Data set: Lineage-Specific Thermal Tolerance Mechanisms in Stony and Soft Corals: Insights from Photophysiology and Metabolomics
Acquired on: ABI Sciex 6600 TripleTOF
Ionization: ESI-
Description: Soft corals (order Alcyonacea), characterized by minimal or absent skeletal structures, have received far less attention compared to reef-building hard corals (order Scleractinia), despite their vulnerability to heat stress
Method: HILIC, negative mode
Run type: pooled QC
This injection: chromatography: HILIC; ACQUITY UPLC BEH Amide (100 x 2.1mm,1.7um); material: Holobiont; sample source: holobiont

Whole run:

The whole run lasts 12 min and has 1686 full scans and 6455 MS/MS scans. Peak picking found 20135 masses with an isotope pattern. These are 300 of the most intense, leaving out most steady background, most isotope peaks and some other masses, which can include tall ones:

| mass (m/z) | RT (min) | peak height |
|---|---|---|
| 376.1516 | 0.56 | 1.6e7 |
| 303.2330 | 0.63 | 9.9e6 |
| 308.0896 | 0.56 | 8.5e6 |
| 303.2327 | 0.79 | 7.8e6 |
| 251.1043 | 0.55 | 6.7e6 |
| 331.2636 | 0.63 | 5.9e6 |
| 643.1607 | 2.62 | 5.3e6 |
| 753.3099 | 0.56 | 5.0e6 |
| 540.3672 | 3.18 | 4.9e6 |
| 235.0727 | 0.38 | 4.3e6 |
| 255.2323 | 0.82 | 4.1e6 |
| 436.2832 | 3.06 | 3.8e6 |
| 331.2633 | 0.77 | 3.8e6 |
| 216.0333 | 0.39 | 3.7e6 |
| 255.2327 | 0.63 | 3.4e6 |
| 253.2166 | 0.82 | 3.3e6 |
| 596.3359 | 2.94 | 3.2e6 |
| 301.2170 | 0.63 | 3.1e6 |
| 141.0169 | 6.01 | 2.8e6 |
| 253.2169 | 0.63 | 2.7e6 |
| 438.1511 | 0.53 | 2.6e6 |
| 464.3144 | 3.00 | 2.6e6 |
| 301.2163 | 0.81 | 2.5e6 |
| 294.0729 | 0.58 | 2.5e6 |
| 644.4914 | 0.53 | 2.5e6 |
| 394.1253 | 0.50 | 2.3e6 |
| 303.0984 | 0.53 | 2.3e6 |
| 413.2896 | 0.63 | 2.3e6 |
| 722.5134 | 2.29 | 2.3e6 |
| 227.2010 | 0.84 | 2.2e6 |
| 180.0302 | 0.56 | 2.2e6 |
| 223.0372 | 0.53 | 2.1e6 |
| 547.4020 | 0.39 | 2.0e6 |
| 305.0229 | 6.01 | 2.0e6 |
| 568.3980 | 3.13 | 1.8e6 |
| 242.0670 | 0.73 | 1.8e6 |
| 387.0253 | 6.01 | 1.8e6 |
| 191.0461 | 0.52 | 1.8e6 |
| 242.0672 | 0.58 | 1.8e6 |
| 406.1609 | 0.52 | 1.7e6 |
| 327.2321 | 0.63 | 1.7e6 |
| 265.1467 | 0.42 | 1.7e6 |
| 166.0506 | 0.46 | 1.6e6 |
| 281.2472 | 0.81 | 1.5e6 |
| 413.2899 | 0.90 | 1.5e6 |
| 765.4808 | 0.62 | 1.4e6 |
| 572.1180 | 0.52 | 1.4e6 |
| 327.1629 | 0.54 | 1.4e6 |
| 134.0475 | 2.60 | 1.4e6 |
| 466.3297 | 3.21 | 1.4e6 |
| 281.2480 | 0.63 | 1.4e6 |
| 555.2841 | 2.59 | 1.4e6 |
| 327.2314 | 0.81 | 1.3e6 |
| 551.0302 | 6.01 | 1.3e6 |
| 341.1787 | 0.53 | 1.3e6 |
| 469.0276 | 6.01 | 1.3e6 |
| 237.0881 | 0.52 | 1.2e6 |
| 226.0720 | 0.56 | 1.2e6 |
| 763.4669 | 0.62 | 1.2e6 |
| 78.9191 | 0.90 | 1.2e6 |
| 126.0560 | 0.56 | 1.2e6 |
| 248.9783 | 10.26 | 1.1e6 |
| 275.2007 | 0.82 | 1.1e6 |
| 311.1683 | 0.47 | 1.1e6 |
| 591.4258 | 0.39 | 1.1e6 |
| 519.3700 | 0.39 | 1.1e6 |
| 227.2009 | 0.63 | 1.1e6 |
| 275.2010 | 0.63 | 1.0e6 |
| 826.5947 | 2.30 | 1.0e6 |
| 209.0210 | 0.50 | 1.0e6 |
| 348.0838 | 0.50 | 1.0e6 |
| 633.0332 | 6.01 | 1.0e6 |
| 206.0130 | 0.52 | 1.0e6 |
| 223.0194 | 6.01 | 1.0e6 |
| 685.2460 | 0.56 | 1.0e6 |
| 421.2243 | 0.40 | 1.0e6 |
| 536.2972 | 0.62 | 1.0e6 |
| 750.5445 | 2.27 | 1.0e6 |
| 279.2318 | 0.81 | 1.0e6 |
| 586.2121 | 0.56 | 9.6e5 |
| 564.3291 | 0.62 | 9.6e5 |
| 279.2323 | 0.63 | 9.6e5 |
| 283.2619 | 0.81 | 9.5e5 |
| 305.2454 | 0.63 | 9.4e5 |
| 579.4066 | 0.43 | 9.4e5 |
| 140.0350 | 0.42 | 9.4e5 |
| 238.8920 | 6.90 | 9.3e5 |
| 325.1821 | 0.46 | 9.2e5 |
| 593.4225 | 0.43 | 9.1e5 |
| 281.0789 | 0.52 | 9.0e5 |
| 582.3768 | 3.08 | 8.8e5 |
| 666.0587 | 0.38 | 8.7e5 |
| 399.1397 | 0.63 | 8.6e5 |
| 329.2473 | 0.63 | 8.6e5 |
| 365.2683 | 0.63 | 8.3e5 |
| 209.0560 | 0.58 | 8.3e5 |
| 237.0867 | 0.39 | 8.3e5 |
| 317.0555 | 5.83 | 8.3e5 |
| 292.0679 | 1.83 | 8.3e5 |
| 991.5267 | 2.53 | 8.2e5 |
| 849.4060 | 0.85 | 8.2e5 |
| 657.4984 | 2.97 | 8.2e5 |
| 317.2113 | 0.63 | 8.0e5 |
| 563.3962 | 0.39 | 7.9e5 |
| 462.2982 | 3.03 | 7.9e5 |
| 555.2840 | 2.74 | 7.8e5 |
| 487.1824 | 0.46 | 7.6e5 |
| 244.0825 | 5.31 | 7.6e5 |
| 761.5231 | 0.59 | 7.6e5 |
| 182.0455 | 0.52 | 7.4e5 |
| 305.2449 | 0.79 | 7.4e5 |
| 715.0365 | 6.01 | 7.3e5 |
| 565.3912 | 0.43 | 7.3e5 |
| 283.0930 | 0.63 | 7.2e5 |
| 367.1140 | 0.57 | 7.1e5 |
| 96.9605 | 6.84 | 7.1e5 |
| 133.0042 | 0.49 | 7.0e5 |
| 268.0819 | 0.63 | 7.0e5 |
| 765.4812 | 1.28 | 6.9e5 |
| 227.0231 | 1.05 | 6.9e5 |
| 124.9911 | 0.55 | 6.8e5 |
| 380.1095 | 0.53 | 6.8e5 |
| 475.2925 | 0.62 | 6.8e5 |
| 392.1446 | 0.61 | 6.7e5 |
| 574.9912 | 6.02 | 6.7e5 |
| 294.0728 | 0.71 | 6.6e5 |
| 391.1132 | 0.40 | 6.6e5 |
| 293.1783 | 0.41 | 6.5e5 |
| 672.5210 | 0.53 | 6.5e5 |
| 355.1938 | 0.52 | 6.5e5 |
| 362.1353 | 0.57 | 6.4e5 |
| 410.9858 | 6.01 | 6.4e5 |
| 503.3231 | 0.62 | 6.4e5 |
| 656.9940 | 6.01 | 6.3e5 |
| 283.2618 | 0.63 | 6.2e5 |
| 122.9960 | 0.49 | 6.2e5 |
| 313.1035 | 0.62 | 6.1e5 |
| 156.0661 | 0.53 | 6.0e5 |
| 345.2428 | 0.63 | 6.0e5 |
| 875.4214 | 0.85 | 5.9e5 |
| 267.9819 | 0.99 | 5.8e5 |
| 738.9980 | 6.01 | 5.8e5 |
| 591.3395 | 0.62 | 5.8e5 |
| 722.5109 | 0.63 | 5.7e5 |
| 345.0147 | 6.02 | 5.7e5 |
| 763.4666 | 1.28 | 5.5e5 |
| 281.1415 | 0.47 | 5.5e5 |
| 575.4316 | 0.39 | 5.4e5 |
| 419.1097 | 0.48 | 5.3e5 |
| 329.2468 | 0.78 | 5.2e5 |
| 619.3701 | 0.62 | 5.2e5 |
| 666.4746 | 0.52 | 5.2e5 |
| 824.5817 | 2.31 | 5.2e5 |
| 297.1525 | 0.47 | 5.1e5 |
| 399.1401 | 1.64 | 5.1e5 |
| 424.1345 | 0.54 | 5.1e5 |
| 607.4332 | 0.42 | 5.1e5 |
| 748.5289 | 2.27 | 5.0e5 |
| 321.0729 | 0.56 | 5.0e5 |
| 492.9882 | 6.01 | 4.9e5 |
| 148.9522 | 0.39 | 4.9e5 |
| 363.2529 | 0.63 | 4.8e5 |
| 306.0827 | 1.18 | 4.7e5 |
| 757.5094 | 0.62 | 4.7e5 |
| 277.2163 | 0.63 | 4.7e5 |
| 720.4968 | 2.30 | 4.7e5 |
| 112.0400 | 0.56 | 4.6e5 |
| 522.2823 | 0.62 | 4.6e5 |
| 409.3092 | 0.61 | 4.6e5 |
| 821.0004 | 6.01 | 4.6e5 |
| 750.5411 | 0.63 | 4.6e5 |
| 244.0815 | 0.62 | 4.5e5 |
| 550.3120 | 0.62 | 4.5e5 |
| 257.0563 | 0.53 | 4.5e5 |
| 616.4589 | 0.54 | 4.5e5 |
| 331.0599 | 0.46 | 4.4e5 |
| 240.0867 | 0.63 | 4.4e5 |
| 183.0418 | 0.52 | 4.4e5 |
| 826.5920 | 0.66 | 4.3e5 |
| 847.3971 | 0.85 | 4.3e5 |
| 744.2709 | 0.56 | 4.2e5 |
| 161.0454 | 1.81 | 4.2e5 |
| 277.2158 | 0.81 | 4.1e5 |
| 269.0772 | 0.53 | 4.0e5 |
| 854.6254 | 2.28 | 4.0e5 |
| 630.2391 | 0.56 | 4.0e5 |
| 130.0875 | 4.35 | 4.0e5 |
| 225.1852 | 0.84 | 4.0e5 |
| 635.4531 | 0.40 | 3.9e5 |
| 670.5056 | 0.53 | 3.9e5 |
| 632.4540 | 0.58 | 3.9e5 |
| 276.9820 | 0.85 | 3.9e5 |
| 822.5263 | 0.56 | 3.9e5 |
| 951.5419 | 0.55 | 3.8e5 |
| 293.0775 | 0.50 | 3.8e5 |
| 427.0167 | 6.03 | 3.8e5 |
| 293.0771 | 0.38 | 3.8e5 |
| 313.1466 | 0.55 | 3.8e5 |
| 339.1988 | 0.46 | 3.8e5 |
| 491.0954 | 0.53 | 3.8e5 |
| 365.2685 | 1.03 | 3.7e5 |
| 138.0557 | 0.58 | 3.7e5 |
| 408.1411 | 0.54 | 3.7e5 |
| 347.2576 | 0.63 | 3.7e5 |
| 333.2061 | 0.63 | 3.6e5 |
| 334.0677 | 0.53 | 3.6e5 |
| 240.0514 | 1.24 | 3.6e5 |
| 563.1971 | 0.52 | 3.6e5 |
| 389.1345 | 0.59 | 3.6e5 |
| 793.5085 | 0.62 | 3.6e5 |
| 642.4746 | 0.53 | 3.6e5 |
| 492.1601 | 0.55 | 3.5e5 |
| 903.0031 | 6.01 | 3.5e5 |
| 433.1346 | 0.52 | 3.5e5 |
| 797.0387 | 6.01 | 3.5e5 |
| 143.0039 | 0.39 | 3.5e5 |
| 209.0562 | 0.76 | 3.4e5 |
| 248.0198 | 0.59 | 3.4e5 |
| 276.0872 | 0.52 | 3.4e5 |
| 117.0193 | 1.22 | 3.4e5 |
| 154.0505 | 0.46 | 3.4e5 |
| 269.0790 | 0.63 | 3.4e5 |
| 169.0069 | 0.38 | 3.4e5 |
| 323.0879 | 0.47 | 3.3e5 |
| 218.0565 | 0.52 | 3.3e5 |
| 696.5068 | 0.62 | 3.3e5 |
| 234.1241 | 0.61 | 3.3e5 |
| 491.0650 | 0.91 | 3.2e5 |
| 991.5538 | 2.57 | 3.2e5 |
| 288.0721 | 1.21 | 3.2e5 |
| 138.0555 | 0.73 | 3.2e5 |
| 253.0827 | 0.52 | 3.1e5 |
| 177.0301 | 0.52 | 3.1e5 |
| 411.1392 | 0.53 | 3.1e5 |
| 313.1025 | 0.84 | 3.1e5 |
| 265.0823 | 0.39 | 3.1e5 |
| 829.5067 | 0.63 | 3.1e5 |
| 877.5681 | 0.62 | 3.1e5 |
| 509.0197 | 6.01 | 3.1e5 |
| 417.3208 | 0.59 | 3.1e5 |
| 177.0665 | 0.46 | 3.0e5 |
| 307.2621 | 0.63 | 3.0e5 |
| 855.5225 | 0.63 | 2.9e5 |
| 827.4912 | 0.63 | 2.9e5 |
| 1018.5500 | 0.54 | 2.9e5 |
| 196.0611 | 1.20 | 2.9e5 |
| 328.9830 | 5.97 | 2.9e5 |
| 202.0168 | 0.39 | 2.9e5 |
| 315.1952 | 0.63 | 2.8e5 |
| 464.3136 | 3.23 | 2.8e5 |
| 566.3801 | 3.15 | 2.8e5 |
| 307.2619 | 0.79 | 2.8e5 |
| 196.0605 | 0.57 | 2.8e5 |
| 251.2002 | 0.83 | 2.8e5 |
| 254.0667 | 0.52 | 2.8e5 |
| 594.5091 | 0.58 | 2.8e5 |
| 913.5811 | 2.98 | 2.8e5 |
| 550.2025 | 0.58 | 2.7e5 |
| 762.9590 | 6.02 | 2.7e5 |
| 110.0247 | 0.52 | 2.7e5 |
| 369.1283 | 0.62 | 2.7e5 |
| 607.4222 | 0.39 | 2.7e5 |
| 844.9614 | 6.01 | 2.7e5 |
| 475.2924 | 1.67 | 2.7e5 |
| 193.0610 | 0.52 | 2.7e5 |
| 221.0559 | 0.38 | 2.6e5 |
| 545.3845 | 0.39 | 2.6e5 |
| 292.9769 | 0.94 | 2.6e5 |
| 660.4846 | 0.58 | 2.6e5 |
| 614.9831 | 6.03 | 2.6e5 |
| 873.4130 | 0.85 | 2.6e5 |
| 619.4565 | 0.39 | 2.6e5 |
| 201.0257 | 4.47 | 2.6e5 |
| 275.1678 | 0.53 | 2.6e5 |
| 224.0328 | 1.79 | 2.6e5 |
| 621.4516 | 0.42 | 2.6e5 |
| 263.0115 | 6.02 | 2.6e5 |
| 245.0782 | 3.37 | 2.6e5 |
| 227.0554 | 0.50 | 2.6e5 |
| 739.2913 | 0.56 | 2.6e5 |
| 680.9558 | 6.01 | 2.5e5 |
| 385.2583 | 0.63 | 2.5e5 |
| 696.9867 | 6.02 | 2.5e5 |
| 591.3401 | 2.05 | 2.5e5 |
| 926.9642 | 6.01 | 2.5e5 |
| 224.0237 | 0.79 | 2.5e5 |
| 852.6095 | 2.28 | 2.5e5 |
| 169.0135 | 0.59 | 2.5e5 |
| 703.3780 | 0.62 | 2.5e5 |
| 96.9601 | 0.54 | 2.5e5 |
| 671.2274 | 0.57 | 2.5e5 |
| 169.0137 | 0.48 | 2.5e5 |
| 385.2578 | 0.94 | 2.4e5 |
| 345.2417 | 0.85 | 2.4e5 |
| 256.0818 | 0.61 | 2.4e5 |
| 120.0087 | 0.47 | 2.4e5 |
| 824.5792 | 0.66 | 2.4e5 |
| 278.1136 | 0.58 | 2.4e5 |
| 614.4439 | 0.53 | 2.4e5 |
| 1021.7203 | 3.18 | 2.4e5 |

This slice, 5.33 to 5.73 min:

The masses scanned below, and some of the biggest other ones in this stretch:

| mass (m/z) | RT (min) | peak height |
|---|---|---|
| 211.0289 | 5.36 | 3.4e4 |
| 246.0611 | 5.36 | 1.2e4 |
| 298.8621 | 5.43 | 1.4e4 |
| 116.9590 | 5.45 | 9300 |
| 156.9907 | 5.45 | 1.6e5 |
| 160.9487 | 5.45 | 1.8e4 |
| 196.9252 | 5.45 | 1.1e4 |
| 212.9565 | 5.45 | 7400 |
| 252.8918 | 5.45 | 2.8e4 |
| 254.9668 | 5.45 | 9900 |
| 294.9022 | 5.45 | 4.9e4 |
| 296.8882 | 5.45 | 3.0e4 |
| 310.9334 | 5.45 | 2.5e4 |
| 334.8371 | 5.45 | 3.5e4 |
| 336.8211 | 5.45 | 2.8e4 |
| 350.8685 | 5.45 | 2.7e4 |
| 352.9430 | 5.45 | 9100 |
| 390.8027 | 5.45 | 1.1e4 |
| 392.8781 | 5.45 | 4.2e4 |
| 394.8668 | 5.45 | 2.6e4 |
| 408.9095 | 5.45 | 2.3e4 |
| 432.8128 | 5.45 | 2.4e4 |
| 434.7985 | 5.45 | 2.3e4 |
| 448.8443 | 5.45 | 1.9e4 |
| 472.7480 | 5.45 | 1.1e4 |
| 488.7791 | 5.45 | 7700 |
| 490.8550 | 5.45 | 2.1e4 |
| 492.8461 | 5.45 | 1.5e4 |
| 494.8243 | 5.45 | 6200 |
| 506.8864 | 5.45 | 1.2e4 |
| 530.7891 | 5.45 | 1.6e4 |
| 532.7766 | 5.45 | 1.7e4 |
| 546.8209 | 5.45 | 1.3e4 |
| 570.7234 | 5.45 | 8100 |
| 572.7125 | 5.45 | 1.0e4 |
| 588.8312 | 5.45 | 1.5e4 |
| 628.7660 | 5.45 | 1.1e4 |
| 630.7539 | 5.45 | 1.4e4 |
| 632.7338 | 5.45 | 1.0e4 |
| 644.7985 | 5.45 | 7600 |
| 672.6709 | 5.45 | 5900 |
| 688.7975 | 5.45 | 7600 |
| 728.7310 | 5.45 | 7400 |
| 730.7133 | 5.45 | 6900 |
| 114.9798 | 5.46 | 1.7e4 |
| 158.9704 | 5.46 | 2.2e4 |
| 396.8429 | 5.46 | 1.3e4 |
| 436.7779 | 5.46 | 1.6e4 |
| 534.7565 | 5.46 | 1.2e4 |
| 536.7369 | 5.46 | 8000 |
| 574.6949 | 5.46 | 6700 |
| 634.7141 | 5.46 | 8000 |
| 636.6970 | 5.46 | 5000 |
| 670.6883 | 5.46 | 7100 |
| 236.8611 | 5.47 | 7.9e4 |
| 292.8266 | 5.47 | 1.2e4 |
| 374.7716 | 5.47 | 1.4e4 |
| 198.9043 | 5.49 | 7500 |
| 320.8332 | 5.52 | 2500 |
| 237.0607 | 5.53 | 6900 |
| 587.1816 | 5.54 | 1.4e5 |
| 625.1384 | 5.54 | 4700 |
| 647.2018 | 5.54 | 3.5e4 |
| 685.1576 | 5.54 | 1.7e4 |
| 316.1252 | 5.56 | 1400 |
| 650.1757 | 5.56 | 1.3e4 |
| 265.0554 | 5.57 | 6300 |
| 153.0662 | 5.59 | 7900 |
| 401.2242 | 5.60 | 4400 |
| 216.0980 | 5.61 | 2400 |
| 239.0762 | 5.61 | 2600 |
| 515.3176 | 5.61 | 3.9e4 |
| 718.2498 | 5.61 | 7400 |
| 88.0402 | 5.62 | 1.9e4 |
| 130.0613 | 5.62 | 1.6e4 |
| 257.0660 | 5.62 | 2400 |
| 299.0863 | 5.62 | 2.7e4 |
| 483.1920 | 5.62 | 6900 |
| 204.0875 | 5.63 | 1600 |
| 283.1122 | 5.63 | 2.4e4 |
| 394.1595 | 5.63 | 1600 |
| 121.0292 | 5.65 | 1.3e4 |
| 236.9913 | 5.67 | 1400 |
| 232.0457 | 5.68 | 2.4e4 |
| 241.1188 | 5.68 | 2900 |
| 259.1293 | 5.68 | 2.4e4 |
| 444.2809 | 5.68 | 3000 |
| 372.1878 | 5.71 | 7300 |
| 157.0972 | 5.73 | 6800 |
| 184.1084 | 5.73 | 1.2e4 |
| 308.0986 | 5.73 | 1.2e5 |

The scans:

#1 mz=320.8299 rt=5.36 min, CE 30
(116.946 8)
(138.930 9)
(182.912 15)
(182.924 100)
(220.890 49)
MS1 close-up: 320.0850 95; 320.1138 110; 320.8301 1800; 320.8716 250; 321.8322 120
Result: Likely inorganic or metal-containing ion. This scan alone may not settle the call. (p = 0.78)

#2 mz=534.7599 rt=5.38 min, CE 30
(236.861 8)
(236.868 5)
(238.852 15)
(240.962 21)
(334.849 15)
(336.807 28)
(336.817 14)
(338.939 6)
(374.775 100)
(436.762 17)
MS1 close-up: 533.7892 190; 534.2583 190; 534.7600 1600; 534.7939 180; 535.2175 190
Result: Likely inorganic or metal-containing ion. (p = 0.80)

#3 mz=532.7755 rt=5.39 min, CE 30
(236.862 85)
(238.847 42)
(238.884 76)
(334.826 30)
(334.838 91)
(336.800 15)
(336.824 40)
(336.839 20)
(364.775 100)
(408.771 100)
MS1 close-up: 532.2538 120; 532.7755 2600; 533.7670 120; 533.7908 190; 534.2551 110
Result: Likely inorganic or metal-containing ion. This scan alone may not settle the call. (p = 0.78)

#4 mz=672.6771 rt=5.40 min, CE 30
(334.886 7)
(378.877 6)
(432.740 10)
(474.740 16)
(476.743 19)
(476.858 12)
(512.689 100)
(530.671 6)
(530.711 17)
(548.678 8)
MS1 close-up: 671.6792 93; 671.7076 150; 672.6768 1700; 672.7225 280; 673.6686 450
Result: Likely inorganic or metal-containing ion. This scan alone may not settle the call. (p = 0.78)

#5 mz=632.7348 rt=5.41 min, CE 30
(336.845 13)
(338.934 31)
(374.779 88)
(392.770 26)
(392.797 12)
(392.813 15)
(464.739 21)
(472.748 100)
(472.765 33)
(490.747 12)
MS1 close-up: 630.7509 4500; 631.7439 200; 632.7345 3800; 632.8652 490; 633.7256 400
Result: Likely inorganic or metal-containing ion. (p = 0.80)

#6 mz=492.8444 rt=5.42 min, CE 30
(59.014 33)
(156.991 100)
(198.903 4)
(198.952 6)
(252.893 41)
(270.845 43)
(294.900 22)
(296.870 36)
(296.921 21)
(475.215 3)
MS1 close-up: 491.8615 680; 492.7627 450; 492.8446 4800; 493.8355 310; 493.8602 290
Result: Likely inorganic or metal-containing ion. (p = 0.80)

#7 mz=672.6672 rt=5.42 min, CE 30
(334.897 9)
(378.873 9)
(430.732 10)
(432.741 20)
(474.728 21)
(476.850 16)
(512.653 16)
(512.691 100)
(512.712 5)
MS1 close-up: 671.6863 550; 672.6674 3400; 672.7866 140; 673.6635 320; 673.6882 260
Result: Likely inorganic or metal-containing ion. (p = 0.80)

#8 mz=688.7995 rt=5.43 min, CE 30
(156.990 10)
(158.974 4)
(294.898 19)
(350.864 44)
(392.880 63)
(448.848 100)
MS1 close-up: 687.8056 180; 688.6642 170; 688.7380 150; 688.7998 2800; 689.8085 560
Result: Likely inorganic or metal-containing ion. (p = 0.80)

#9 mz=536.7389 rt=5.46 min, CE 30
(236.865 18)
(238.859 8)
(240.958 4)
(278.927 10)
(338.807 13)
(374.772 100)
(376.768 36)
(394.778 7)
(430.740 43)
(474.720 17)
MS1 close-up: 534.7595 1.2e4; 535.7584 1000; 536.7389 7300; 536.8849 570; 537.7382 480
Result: Likely inorganic or metal-containing ion. (p = 0.80)

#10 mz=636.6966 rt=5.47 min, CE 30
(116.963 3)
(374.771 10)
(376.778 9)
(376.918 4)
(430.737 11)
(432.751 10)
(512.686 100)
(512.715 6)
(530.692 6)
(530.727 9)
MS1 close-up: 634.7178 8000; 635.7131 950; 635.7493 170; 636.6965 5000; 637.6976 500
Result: Likely inorganic or metal-containing ion. This scan alone may not settle the call. (p = 0.78)

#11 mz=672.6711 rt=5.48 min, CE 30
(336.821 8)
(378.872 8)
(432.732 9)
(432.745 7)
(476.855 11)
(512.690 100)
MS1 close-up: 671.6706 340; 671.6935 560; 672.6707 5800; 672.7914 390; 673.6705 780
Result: Likely inorganic or metal-containing ion. (p = 0.80)

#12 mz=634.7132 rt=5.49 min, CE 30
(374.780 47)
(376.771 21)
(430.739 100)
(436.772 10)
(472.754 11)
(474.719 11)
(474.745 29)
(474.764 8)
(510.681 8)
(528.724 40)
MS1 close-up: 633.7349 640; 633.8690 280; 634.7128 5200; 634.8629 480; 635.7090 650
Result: Likely inorganic or metal-containing ion. (p = 0.80)

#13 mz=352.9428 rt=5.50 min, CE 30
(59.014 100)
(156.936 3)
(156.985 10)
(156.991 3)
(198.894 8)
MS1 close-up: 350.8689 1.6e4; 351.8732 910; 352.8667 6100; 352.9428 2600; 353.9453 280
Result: Likely salt cluster ion: C6H12O10PK2-. (p = 0.97) The spectrum may be mixed.

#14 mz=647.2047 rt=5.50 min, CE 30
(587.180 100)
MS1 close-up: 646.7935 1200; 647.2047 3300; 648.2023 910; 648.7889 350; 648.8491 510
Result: Tentative composition C24H39O20-. This ion alone may not settle the call. (p = 0.66).
Annotated peaks:
  587.180 C22H35O18- loss of C2H4O2

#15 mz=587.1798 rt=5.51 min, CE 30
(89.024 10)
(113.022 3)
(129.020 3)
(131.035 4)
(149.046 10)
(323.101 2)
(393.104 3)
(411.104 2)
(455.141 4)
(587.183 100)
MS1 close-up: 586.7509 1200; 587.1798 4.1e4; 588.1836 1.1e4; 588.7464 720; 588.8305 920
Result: Elutes with scan 14, and together they fit one molecule, C22H36O18, as [M+CH3COO]- there and [M-H]- here. The ion is then C22H35O18-.
Annotated peaks:
  89.024 C3H5O3-
  129.020 C5H5O4-
  131.035 C5H7O4-
  149.046 C5H9O5-
  393.104 C15H21O12-
  455.141 C17H27O14-
  587.183 precursor

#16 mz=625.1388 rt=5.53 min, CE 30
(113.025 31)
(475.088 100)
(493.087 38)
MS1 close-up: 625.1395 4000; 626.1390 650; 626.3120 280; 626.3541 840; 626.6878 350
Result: Tentative composition C27H29O17-. This scan alone may not settle the call. (p = 0.87).
Ranked candidates for C27H30O17 [M-H]-:
  6-Hydroxykaempferol 3,6-diglucoside, O=c1c(OC2OC(CO)C(O)C(O)C2O)c(-c2ccc(O)cc2)oc2cc(O)c(OC3OC(CO)C(O)C(O)C3O)c(O)c12, p=0.12
  Linocinamarin, O=c1c(OC2OC(CO)C(O)C(O)C2O)c(-c2ccc(O)cc2)oc2c(OC3OC(CO)C(O)C(O)C3O)c(O)cc(O)c12, p=0.04
  O=c1c(OC2OC(CO)C(O)C(O)C2O)c(-c2ccc(OC3OC(O)C(O)C(O)C3CO)c(O)c2)oc2cc(O)cc(O)c12, p=0.03
  O=c1cc(-c2ccc(O)cc2)oc2c(OC3OC(CO)C(O)C(O)C3O)c(O)c(OC3(CO)OCC(O)C(O)C3O)c(O)c12, p=0.03
  none of these, p=0.78
Annotated peaks:
  113.025 C5H5O3-
  475.088 C22H19O12-
  493.087 C18H21O16-

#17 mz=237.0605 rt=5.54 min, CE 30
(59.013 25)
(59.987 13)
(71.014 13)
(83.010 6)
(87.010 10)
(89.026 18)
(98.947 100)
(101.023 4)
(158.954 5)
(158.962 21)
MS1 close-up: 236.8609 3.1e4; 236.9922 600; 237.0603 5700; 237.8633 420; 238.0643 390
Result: Small ions: 87.010 C3H3O3-, 71.014 C3H3O2-, 59.013 C2H3O2-. No formula scored well. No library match. The spectrum may be mixed.

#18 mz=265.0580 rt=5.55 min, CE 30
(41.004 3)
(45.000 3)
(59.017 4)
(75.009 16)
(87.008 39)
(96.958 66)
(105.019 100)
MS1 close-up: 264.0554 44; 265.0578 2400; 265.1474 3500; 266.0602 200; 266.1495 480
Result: Small ions: 105.019 C3H5O4-, 87.008 C3H3O3-, 75.009 C2H3O3-. No formula scored well. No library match. The spectrum may be mixed.

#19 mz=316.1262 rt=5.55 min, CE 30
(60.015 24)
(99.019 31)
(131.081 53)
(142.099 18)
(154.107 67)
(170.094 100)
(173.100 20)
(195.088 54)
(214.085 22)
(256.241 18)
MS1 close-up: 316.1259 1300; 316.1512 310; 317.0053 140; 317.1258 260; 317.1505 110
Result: Small ions: 131.081 C5H11N2O2-, 99.019 C3H3N2O2-. No formula scored well. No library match.

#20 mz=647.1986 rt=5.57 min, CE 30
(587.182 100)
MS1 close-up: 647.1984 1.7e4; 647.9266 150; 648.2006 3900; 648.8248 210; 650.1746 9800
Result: Appears at about the same time as scan 15, and the two masses fit one molecule, C22H36O18, as [M-H]- there and [M+CH3COO]- here. Going by this scan only: Precursor loses C2H4O2 to 587.182. Formula candidates: C31H35O15- 0.41. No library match.

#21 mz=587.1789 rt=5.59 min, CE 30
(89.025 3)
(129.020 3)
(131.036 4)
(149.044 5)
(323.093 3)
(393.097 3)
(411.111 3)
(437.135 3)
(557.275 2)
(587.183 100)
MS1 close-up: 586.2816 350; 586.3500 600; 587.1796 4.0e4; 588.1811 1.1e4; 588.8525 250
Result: Appears at about the same time as scan 14, and together they fit one molecule, C22H36O18, as [M+CH3COO]- there and [M-H]- here. The ion is then C22H35O18-.
Annotated peaks:
  89.025 C3H5O3-
  129.020 C5H5O4-
  131.036 C5H7O4-
  149.044 C5H9O5-
  411.111 C15H23O13-
  587.183 precursor

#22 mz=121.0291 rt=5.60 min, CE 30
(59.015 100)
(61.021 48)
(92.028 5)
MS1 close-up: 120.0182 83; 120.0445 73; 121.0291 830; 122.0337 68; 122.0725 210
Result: Tentative composition C7H5O2-.

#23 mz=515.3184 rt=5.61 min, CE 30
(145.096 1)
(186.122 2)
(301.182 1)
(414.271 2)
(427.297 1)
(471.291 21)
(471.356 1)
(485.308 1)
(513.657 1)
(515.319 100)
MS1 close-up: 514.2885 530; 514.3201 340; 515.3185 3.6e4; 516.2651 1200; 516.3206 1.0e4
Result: Tentative composition C23H43N6O7-. (p = 0.61).
Annotated peaks:
  301.182 C8H25N6O6-
  414.271 C19H36N5O5-
  471.291 C21H39N6O6- loss of C2H4O
  485.308 C22H41N6O6- loss of CH2O
  515.319 precursor

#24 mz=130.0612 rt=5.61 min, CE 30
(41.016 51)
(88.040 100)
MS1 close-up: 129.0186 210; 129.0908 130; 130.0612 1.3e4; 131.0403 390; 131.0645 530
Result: Composition C4H8N3O2-; not identified further. (p = 0.98).
Annotated peaks:
  88.040 C3H6NO2- loss of CH2N2

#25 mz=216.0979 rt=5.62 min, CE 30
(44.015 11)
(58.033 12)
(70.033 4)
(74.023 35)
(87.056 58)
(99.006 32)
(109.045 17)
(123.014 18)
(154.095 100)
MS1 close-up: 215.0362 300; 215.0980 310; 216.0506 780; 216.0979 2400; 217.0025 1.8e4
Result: Composition C8H14N3O4-; not identified further. This scan alone may not settle the call.

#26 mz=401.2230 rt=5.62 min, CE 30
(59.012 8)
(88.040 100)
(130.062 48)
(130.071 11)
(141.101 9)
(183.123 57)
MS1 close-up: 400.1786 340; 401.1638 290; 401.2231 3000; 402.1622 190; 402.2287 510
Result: Small ions: 88.040 C3H6NO2-, 59.012 C2H3O2-. No formula scored well. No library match.

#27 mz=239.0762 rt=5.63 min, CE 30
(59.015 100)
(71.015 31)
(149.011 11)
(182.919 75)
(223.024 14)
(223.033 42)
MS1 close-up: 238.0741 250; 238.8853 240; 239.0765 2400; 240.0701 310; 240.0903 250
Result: Tentative composition C8H15O8-. This scan alone may not settle the call.

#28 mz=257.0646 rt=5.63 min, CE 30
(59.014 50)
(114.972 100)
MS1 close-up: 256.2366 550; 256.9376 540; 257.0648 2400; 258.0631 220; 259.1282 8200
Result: Tentative composition C11H13O7-. Much of the strong signal is not assigned to this ion.

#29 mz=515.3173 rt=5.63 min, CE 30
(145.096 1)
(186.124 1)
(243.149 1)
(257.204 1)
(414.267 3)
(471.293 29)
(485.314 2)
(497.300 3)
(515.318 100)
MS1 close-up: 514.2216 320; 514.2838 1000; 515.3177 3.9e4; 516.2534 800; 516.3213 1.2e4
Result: Tentative composition C23H43N6O7-. (p = 0.61).
Annotated peaks:
  471.293 C21H39N6O6- loss of C2H4O
  485.314 C22H41N6O6- loss of CH2O
  515.318 precursor

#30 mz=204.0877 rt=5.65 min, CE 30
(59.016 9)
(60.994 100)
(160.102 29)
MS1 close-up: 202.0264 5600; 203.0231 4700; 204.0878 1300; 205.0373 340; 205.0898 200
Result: C8H14NO5-; most likely C8H15NO5 as [M-H]-. No structure assigned. (p = 0.96).
Annotated peaks:
  60.994 CHO3-

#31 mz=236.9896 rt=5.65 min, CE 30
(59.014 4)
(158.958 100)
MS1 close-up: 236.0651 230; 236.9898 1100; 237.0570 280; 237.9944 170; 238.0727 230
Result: Likely inorganic or metal-containing ion. This scan alone may not settle the call. (p = 0.78)

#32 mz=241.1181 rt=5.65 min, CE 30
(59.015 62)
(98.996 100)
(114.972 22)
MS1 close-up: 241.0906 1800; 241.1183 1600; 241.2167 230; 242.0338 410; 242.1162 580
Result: Tentative composition C11H17N2O4-. This ion alone may not settle the call. (p = 0.66) The spectrum may be mixed.
Annotated peaks:
  59.015 C2H3O2-

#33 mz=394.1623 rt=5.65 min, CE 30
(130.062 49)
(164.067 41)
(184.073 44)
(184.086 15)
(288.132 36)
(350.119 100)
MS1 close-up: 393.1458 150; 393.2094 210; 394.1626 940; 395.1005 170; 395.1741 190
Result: Tentative composition C18H24N3O7-. (p = 0.57).
Ranked candidates for C18H25N3O7 [M-H]-:
  Glu-Thr-Phe, CC(O)C(NC(=O)C(N)CCC(=O)O)C(=O)NC(Cc1ccccc1)C(=O)O, p=0.46
  none of these, p=0.54
Annotated peaks:
  130.062 C4H8N3O2-
  164.067 C4H10N3O4-
  184.073 C7H10N3O3-

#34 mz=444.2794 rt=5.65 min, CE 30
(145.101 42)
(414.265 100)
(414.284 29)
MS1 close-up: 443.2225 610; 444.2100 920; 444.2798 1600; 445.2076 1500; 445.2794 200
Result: Tentative composition C20H38N5O6-. This scan alone may not settle the call.

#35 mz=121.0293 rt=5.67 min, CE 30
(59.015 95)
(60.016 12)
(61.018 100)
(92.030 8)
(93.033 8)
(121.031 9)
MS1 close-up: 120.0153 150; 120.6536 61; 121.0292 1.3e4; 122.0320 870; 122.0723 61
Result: C7H5O2-; most likely C7H6O2 as [M-H]-. No structure assigned. Much of the strong signal is not assigned to this ion.

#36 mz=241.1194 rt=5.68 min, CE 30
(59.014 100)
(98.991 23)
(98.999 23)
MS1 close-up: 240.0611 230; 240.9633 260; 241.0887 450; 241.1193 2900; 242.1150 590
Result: Tentative composition C11H17N2O4-. (p = 0.52).
Annotated peaks:
  59.014 C2H3O2-

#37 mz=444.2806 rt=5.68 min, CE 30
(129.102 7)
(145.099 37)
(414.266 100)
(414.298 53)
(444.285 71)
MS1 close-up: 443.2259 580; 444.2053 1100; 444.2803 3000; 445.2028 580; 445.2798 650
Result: Tentative composition C20H38N5O6-. This scan alone may not settle the call.

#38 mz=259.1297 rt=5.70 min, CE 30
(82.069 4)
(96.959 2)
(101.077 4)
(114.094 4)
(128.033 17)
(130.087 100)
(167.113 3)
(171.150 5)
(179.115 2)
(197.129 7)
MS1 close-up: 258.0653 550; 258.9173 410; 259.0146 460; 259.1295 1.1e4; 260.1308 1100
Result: [M-H]- of C11H20N2O5; a weak lead is gamma-Glutamylleucine, CC(C)CC(NC(=O)CCC(N)C(=O)O)C(=O)O or something close to it. This scan alone may not settle the call. (p = 0.54).
Annotated peaks:
  114.094 C6H12NO-
  130.087 C6H12NO2-
  171.150 C9H19N2O- loss of C2O4
  197.129 C10H17N2O2- loss of CH2O3

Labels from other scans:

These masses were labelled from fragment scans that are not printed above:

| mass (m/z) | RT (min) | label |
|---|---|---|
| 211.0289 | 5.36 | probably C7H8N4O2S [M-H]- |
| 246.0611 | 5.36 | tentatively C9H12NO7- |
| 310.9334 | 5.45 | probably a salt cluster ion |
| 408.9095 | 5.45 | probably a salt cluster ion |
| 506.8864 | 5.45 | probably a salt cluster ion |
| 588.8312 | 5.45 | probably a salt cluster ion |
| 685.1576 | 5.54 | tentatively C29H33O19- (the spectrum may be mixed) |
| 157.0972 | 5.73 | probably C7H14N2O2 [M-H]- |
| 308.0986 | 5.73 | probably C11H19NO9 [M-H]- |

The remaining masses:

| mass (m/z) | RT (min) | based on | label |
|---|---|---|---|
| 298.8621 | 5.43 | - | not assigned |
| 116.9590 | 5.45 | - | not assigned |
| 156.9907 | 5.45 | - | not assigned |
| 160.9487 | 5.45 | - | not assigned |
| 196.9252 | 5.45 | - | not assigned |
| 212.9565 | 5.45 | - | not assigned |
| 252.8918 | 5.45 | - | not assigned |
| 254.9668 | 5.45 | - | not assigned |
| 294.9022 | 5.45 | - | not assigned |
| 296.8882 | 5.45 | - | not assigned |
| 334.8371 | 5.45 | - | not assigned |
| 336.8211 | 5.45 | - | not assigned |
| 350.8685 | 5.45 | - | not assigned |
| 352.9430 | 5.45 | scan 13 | probably a salt cluster ion |
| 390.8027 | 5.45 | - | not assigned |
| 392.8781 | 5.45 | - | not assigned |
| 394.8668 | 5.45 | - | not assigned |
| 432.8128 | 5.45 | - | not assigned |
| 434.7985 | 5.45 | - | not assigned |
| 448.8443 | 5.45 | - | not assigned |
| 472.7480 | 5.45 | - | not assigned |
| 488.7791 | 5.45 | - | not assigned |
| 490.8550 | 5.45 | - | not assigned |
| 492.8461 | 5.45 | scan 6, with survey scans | probably an isotope peak of 490.8550 |
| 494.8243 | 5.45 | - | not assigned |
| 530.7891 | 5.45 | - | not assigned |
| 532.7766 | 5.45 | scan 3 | probably an inorganic or metal-containing ion |
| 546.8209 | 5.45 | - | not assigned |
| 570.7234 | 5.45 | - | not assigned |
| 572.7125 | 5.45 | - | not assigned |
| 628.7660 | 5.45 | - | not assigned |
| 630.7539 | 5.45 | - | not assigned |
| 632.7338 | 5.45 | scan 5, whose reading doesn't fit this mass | not assigned |
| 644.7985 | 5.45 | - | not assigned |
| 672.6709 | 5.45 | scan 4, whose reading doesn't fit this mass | not assigned |
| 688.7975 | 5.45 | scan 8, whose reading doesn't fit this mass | not assigned |
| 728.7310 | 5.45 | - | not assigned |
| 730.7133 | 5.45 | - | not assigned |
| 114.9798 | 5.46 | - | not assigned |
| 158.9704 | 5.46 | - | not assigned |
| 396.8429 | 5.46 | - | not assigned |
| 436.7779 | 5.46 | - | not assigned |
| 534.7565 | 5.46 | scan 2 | probably an inorganic or metal-containing ion |
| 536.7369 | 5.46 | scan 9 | probably an inorganic or metal-containing ion |
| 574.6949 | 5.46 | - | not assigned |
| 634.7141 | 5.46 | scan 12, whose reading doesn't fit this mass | not assigned |
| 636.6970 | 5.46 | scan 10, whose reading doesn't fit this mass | not assigned |
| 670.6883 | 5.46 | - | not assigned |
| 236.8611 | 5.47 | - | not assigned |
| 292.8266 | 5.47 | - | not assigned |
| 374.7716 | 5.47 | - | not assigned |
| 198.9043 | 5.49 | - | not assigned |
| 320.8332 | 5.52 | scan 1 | probably an inorganic or metal-containing ion |
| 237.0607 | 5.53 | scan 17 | not assigned |
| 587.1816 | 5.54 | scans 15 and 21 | probably C22H36O18 [M-H]- |
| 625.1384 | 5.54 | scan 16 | tentatively C27H29O17- |
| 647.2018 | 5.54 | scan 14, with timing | probably [M+CH3COO]- of the molecule that gives 587.1816 (C22H36O18) |
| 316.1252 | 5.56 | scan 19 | not assigned |
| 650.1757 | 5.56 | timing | probably [M+NO3]- of the molecule that gives 587.1816 (C22H36O18) |
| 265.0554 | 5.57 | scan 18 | not assigned |
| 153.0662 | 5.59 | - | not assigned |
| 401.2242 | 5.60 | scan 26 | not assigned |
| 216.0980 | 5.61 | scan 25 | probably C8H14N3O4- |
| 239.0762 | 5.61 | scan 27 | tentatively C8H15O8- |
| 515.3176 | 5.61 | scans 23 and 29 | tentatively C23H43N6O7- |
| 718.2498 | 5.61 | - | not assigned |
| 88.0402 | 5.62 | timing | probably an in-source fragment of the molecule that gives 130.0613 (C4H8N3O2-) |
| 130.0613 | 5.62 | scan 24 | C4H8N3O2- |
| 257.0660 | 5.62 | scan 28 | tentatively C11H13O7- (the spectrum may be mixed) |
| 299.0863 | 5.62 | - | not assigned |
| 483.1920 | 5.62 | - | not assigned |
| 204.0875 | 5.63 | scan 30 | probably C8H15NO5 [M-H]- |
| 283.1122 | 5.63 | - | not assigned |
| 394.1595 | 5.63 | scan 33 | tentatively C18H24N3O7- |
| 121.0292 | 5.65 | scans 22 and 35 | probably C7H6O2 [M-H]- (the spectrum may be mixed) |
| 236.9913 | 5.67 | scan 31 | probably an inorganic or metal-containing ion |
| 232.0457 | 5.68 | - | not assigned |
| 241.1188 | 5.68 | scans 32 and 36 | tentatively C11H17N2O4- (the spectrum may be mixed) |
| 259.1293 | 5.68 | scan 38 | tentatively gamma-Glutamylleucine or an isomer, C11H20N2O5 [M-H]- |
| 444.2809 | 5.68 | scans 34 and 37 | tentatively C20H38N5O6- |
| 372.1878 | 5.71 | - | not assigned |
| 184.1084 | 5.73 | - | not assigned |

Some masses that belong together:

- At 5.54 min, 3 masses probably come from one molecule, C22H36O18: 587.1816 [M-H]-, 647.2018 [M+CH3COO]- and 650.1757 [M+NO3]-.